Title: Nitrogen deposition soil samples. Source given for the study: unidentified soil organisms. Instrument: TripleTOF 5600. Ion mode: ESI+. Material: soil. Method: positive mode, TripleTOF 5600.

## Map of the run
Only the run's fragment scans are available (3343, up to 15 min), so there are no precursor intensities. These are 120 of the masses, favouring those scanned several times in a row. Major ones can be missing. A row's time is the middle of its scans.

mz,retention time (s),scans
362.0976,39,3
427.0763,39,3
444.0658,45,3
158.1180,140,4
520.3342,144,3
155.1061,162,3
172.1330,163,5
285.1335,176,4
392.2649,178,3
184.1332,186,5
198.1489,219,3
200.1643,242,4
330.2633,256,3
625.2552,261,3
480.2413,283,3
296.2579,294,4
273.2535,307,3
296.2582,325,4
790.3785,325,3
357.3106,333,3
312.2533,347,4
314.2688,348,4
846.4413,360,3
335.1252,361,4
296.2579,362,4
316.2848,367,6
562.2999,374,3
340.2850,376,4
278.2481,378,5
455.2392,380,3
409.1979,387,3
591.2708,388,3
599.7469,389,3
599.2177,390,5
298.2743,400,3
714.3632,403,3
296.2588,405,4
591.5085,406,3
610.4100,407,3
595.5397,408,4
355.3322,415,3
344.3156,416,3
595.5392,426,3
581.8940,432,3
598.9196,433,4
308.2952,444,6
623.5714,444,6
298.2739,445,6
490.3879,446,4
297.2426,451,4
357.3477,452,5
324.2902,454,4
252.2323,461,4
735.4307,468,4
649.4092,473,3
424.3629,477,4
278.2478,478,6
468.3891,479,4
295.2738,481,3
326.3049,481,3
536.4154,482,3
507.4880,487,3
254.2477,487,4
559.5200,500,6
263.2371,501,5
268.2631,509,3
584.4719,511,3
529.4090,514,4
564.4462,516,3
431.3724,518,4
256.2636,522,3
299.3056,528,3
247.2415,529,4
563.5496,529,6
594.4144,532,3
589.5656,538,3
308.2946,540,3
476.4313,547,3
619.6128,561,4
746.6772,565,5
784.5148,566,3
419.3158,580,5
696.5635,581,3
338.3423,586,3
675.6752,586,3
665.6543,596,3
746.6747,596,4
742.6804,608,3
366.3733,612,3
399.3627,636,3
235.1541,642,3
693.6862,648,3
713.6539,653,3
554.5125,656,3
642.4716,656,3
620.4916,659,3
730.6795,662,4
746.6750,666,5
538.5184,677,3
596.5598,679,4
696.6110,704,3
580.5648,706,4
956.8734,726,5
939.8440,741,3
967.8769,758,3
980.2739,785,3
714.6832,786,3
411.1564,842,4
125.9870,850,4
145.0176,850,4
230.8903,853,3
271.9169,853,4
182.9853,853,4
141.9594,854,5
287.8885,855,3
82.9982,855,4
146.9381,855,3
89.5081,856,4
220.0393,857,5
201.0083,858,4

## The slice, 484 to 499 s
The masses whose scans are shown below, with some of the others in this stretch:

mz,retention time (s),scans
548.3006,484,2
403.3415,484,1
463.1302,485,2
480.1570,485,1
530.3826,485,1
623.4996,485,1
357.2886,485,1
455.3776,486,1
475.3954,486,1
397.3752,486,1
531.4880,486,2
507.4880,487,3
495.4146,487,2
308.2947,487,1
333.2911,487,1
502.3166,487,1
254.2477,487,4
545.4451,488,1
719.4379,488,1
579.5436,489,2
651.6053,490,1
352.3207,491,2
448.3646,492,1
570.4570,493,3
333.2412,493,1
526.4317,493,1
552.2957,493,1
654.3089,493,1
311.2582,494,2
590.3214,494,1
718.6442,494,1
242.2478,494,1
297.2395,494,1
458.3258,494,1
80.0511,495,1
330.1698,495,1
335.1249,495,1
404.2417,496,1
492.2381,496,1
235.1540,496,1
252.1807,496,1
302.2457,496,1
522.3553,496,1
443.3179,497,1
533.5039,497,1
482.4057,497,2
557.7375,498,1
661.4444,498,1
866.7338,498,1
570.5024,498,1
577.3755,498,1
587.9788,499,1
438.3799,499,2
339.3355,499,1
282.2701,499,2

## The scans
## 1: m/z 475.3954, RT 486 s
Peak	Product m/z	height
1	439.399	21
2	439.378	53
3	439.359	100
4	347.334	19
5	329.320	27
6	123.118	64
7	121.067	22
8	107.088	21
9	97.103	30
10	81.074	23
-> Low-mass fragments fit 123.118 C9H15+.

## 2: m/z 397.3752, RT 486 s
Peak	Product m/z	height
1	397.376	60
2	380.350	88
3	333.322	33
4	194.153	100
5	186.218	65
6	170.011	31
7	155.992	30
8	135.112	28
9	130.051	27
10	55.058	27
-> Neutral losses: NH3 to 380.350. Low-mass fragments fit 135.112 C5H15N2O2+, 130.051 C5H8NO3+.

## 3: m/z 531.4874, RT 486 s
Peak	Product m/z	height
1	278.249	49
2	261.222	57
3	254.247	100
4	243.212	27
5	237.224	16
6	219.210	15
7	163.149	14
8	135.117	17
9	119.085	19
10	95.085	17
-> Low-mass fragments fit 163.149 C12H19+, 135.117 C10H15+, 119.085 C9H11+, 95.085 C7H11+. Tentative formulas, best first: C34H63N2O2+, score 0.37.

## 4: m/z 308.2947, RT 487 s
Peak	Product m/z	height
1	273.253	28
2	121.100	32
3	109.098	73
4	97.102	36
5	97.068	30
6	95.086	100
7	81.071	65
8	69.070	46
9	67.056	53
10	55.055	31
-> Ion formula C20H38NO+; adduct and structure open. A better scan would help confirm this.

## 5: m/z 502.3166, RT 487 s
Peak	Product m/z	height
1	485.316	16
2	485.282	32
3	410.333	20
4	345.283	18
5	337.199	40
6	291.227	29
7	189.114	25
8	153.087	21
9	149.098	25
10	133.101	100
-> Tentative composition C29H44NO6+.
Peaks: 133.101 C10H13+; 189.114 C12H15NO+•; 337.199 C19H29O5+ (loss of C10H15NO); 485.316 C29H43NO5+•

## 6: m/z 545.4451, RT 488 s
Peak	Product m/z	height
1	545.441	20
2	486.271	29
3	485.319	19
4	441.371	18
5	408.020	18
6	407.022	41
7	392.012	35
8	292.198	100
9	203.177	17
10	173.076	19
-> Tentative composition C32H62KN2O2+. This ion alone may not settle the call.

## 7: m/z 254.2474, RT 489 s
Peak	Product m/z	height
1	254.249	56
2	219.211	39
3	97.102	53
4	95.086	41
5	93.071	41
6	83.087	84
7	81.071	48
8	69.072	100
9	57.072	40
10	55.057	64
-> Ion formula C16H32NO+; adduct and structure open.
Peaks: 81.071 C6H9+ (loss of C10H23NO); 93.071 C7H9+; 95.086 C7H11+ (loss of C9H21NO); 97.102 C7H13+ (loss of C9H19NO); 219.211 C16H27+ (loss of H2O + NH3); 254.249 C16H32NO+ (precursor)

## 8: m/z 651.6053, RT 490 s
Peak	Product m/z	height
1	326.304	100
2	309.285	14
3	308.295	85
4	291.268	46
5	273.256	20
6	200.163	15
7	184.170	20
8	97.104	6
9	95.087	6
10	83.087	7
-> Tentative composition C40H79N2O4+.
Peaks: 83.087 C6H11+; 95.087 C7H11+; 184.170 C11H22NO+; 200.163 C11H22NO2+; 273.256 C20H33+; 291.268 C20H35O+; 308.295 C20H38NO+; 326.304 C20H40NO2+

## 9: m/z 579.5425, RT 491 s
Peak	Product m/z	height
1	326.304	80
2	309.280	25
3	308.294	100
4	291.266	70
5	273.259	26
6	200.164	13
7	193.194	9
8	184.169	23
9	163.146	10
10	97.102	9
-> Low-mass fragments fit 97.102 C7H13+. Tentative formulas, best first: C36H71N2O3+, score 0.09.

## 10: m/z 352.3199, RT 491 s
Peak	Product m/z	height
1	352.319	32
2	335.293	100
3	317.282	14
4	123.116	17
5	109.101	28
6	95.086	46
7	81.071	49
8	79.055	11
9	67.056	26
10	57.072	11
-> Tentatively the lipid FA 22:3 (C22H38O2, [M+NH4]+).
Peaks: 79.055 C6H7+; 81.071 C6H9+; 95.086 C7H11+; 109.101 C8H13+; 123.116 C9H15+; 335.293 C22H39O2+ (loss of NH3); 352.319 C22H42NO2+ (precursor)

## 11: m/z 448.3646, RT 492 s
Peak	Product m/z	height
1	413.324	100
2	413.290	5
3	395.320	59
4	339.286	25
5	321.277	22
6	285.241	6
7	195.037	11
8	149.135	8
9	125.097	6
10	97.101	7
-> Tentative composition C24H50NO6+. A better scan would help confirm this.

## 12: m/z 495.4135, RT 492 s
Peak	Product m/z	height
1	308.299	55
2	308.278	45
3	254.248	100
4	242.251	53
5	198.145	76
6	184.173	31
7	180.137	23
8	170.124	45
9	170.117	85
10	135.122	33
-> Unassigned.

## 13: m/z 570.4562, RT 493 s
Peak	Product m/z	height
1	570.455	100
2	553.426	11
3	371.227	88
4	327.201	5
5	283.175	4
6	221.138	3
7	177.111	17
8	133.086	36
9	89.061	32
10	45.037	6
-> C29H64NO9+; most likely C29H60O9 as [M+NH4]+. No structure assigned.
Candidates for C29H60O9 [M+NH4]+, with the chance of each: 23% CCCCCCCCCCCC(C)OCCOCCOCCOCCOCCOCCOCCOCCO; 6% CCCCCCCCCCCCCOCCOCCOCCOCCOCCOCCOCCOCCO; 3% CCCCCCC(CCCCCC)OCCOCCOCCOCCOCCOCCOCCOCCO (in silico); 68% none of these
Peaks: 89.061 C4H9O2+; 133.086 C6H13O3+; 177.111 C8H17O4+; 283.175 C12H27O7+; 327.201 C14H31O8+; 371.227 C16H35O9+ (loss of C13H29N); 570.455 C29H64NO9+ (precursor)

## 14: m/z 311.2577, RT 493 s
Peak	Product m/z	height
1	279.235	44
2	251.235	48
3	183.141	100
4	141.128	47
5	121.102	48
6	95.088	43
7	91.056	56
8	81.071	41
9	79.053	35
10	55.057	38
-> Ion formula C19H35O3+; adduct and structure open.

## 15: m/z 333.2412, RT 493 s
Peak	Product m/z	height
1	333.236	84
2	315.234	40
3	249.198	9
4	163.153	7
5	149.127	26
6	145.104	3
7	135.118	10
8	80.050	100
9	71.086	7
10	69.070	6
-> Low-mass fragments fit 135.118 C10H15+, 80.050 C5H6N+, 71.086 C5H11+, 69.070 C5H9+.

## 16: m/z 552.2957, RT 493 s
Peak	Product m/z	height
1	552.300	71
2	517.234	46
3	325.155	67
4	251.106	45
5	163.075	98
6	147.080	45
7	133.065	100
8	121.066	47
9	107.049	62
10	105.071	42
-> Tentative composition C32H42NO7+. A better scan would help confirm this.
Peaks: 107.049 C7H7O+; 133.065 C9H9O+; 147.080 C10H11O+; 163.075 C10H11O2+; 251.106 C17H15O2+; 552.300 C32H42NO7+ (precursor)

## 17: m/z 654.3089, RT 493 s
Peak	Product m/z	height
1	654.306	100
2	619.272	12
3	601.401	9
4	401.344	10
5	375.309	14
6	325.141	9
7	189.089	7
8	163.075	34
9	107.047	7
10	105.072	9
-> Neutral losses: H2O + NH3 to 619.272. Tentative formulas, best first: C30H49NNaO13+, score 0.09.

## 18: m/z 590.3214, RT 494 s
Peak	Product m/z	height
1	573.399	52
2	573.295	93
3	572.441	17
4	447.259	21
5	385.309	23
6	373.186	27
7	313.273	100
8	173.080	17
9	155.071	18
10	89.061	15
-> Tentative composition C30H50NNaO7P+. This spectrum alone may not be enough to confirm it.
Peaks: 155.071 C8H11O3+; 173.080 C6H14NaO4+; 313.273 C19H37O3+; 573.295 C30H47NaO7P+ (loss of NH3)

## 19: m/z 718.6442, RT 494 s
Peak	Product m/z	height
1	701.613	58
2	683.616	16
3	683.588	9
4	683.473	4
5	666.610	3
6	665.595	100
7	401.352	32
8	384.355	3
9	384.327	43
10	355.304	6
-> Tentative composition C44H84N3O4+. This ion alone may not settle the call.
Peaks: 384.327 C26H42NO+; 401.352 C26H45N2O+; 665.595 C44H77N2O2+ (loss of 2 H2O + NH3)

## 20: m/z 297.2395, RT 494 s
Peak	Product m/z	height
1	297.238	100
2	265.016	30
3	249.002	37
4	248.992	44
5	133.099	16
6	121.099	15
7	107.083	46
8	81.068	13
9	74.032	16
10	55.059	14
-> Tentative composition C16H34NaO3+. This ion alone may not settle the call.

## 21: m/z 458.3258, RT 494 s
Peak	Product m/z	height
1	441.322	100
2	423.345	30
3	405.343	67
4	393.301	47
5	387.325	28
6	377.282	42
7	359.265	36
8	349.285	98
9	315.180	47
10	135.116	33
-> Tentative composition C28H44NO4+. A better scan would help confirm this.

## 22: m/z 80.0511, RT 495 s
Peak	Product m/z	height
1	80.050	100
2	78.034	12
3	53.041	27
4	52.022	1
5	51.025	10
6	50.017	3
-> Ion formula C5H6N+; adduct and structure open.

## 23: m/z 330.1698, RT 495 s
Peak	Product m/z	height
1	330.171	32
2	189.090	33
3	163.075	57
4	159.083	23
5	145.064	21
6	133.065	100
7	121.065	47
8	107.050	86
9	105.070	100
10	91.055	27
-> Tentatively c1cc(OCC2CO2)ccc1Cc1ccc(OCC2CO2)cc1 or a related isomer (C19H20O4, [M+NH4]+).
Candidates for C19H20O4 [M+NH4]+, with the chance of each: 30% c1cc(OCC2CO2)ccc1Cc1ccc(OCC2CO2)cc1; 12% c1ccc(OCC2CO2)c(Cc2ccccc2OCC2CO2)c1; 7% c1ccc(OCC2CO2)c(Cc2ccc(OCC3CO3)cc2)c1; 51% none of these
Peaks: 91.055 C7H7+; 105.070 C8H9+; 107.050 C7H7O+; 121.065 C8H9O+; 133.065 C9H9O+ (loss of C10H15NO3); 163.075 C10H11O2+ (loss of C9H13NO2); 189.090 C12H13O2+ (loss of C7H11NO2); 330.171 C19H24NO4+ (precursor)

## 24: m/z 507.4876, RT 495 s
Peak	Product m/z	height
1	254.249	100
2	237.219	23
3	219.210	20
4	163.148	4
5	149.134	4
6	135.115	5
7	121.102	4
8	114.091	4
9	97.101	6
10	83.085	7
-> Ion formula C32H63N2O2+; adduct and structure open.
Peaks: 83.085 C6H11+; 97.101 C7H13+; 121.102 C9H13+; 149.134 C11H17+; 219.210 C16H27+; 254.249 C16H32NO+

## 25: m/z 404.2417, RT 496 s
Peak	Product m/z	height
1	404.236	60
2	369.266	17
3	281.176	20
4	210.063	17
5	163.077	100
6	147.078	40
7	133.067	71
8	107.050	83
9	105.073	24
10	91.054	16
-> Low-mass fragments fit 107.050 C7H7O+, 91.054 C7H7+. Often a marker: 91.054 (benzyl or tropylium); isomers are possible.

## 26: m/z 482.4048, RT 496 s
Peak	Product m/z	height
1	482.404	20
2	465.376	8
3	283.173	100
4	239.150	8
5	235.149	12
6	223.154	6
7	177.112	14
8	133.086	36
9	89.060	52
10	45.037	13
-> C25H56NO7+; most likely C25H52O7 as [M+NH4]+. No structure assigned.

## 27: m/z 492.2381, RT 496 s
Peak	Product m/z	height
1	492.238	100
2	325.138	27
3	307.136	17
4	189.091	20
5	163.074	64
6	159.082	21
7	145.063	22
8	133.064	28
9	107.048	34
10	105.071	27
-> Low-mass fragments fit 105.071 C8H9+. Tentative formulas, best first: C21H38N3O8S+, score 0.08.

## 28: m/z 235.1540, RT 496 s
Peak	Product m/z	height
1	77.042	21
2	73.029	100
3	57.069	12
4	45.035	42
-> Tentative composition C11H23O5+. This ion alone may not settle the call.
Peaks: 73.029 C3H5O2+ (loss of C8H18O3)

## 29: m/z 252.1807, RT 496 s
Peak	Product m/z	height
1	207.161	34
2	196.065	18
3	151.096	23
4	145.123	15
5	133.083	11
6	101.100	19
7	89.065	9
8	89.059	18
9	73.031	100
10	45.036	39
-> Low-mass fragments fit 145.123 C8H17O2+, 89.059 C4H9O2+. Often a marker: 89.059 (polyethylene glycol unit); isomers are possible.

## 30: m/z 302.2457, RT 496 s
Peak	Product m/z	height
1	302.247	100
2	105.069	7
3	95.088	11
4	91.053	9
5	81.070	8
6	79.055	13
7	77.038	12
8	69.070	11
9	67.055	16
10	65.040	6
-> Ion formula C18H33NNaO+; adduct and structure open. This ion alone may not settle the call.
Peaks: 69.070 C5H9+; 77.038 C6H5+; 79.055 C6H7+; 81.070 C6H9+; 105.069 C8H9+; 302.247 C18H33NNaO+ (precursor)

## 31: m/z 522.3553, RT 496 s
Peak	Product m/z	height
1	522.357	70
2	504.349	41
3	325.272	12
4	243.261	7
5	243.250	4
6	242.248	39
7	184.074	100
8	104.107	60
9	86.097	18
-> [M+H]+ of LPC 18:1, C26H52NO7P (rule-based lipid annotation).
Peaks: 86.097 C5H12N+; 104.107 C5H14NO+; 184.074 C5H15NO4P+; 242.248 C15H32NO+; 325.272 C20H37O3+ (loss of C6H16NO4P); 522.357 C26H53NO7P+ (precursor)

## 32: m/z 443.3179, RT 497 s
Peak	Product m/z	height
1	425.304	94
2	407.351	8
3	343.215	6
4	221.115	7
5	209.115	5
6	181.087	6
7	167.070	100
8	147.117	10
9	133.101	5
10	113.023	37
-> Tentatively C=C1CCC2C(C)(CCC=C(C)C)C(O)CCC2(C)C1Cc1c(OC)oc(C)c(C)c1=O or a related isomer (C28H42O4, [M+H]+). Class: Prenol lipids.
Candidates for C28H42O4 [M+H]+, with the chance of each: 38% C=C1CCC2C(C)(CCC=C(C)C)C(O)CCC2(C)C1Cc1c(OC)oc(C)c(C)c1=O; 62% none of these
Peaks: 113.023 C5H5O3+; 133.101 C10H13+; 147.117 C11H15+; 167.070 C9H11O3+; 425.304 C28H41O3+ (loss of H2O)

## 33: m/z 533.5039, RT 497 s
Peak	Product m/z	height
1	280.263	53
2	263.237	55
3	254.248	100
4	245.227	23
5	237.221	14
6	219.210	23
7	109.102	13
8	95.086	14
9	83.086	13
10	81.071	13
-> Tentative formulas, best first: C34H65N2O2+, score 0.65. If C34H65N2O2+: assigned product ions: 280.263 C18H34NO+, 263.237 C18H31O+, 254.248 C16H32NO+, 245.227 C18H29+, 237.221 C16H29O+, 219.210 C16H27+, 109.102 C8H13+, 95.086 C7H11+, 83.086 C6H11+, 81.071 C6H9+.

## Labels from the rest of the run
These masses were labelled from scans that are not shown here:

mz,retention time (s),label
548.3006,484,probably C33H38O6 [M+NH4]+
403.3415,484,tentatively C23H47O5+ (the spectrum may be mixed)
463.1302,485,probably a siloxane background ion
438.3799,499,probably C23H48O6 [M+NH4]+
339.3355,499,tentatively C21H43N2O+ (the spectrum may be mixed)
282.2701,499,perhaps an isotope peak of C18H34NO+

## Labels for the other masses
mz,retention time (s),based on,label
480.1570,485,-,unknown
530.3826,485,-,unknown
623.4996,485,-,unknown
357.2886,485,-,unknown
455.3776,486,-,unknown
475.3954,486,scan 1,unknown
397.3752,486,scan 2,unknown
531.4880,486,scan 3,unknown
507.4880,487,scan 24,C32H63N2O2+
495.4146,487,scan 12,unknown
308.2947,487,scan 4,probably C20H38NO+
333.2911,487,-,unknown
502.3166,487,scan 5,tentatively C29H44NO6+
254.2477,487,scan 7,C16H32NO+
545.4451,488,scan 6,tentatively C32H62KN2O2+
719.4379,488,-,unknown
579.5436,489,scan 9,unknown
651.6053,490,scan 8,tentatively C40H79N2O4+
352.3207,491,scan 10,"tentatively FA 22:3, C22H38O2 [M+NH4]+"
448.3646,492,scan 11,tentatively C24H50NO6+
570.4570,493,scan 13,probably C29H60O9 [M+NH4]+
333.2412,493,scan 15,unknown
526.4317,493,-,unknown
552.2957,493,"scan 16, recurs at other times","tentatively C32H42NO7+ (perhaps background, or a peak's tail)"
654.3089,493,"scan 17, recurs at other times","unknown (perhaps background, or a peak's tail)"
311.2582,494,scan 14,probably C19H35O3+
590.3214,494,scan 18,tentatively C30H50NNaO7P+
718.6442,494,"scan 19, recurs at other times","tentatively C44H84N3O4+ (perhaps background, or a peak's tail)"
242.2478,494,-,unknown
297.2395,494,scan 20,tentatively C16H34NaO3+
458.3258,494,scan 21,tentatively C28H44NO4+
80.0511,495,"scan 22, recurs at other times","probably C5H6N+ (perhaps background, or a peak's tail)"
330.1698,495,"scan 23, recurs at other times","tentatively c1cc(OCC2CO2)ccc1Cc1ccc(OCC2CO2)cc1 or an isomer, C19H20O4 [M+NH4]+, usually a lab contaminant (perhaps background, or a peak's tail)"
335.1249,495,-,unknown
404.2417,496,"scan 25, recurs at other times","unknown (perhaps background, or a peak's tail)"
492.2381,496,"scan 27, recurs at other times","unknown (perhaps background, or a peak's tail)"
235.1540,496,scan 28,tentatively C11H23O5+
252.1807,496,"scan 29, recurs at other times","unknown (perhaps background, or a peak's tail)"
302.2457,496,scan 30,probably C18H33NNaO+
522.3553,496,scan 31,"LPC 18:1, C26H52NO7P [M+H]+"
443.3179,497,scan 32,"tentatively C=C1CCC2C(C)(CCC=C(C)C)C(O)CCC2(C)C1Cc1c(OC)oc(C)c(C)c1=O or an isomer, C28H42O4 [M+H]+"
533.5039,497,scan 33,unknown
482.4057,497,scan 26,probably C25H52O7 [M+NH4]+
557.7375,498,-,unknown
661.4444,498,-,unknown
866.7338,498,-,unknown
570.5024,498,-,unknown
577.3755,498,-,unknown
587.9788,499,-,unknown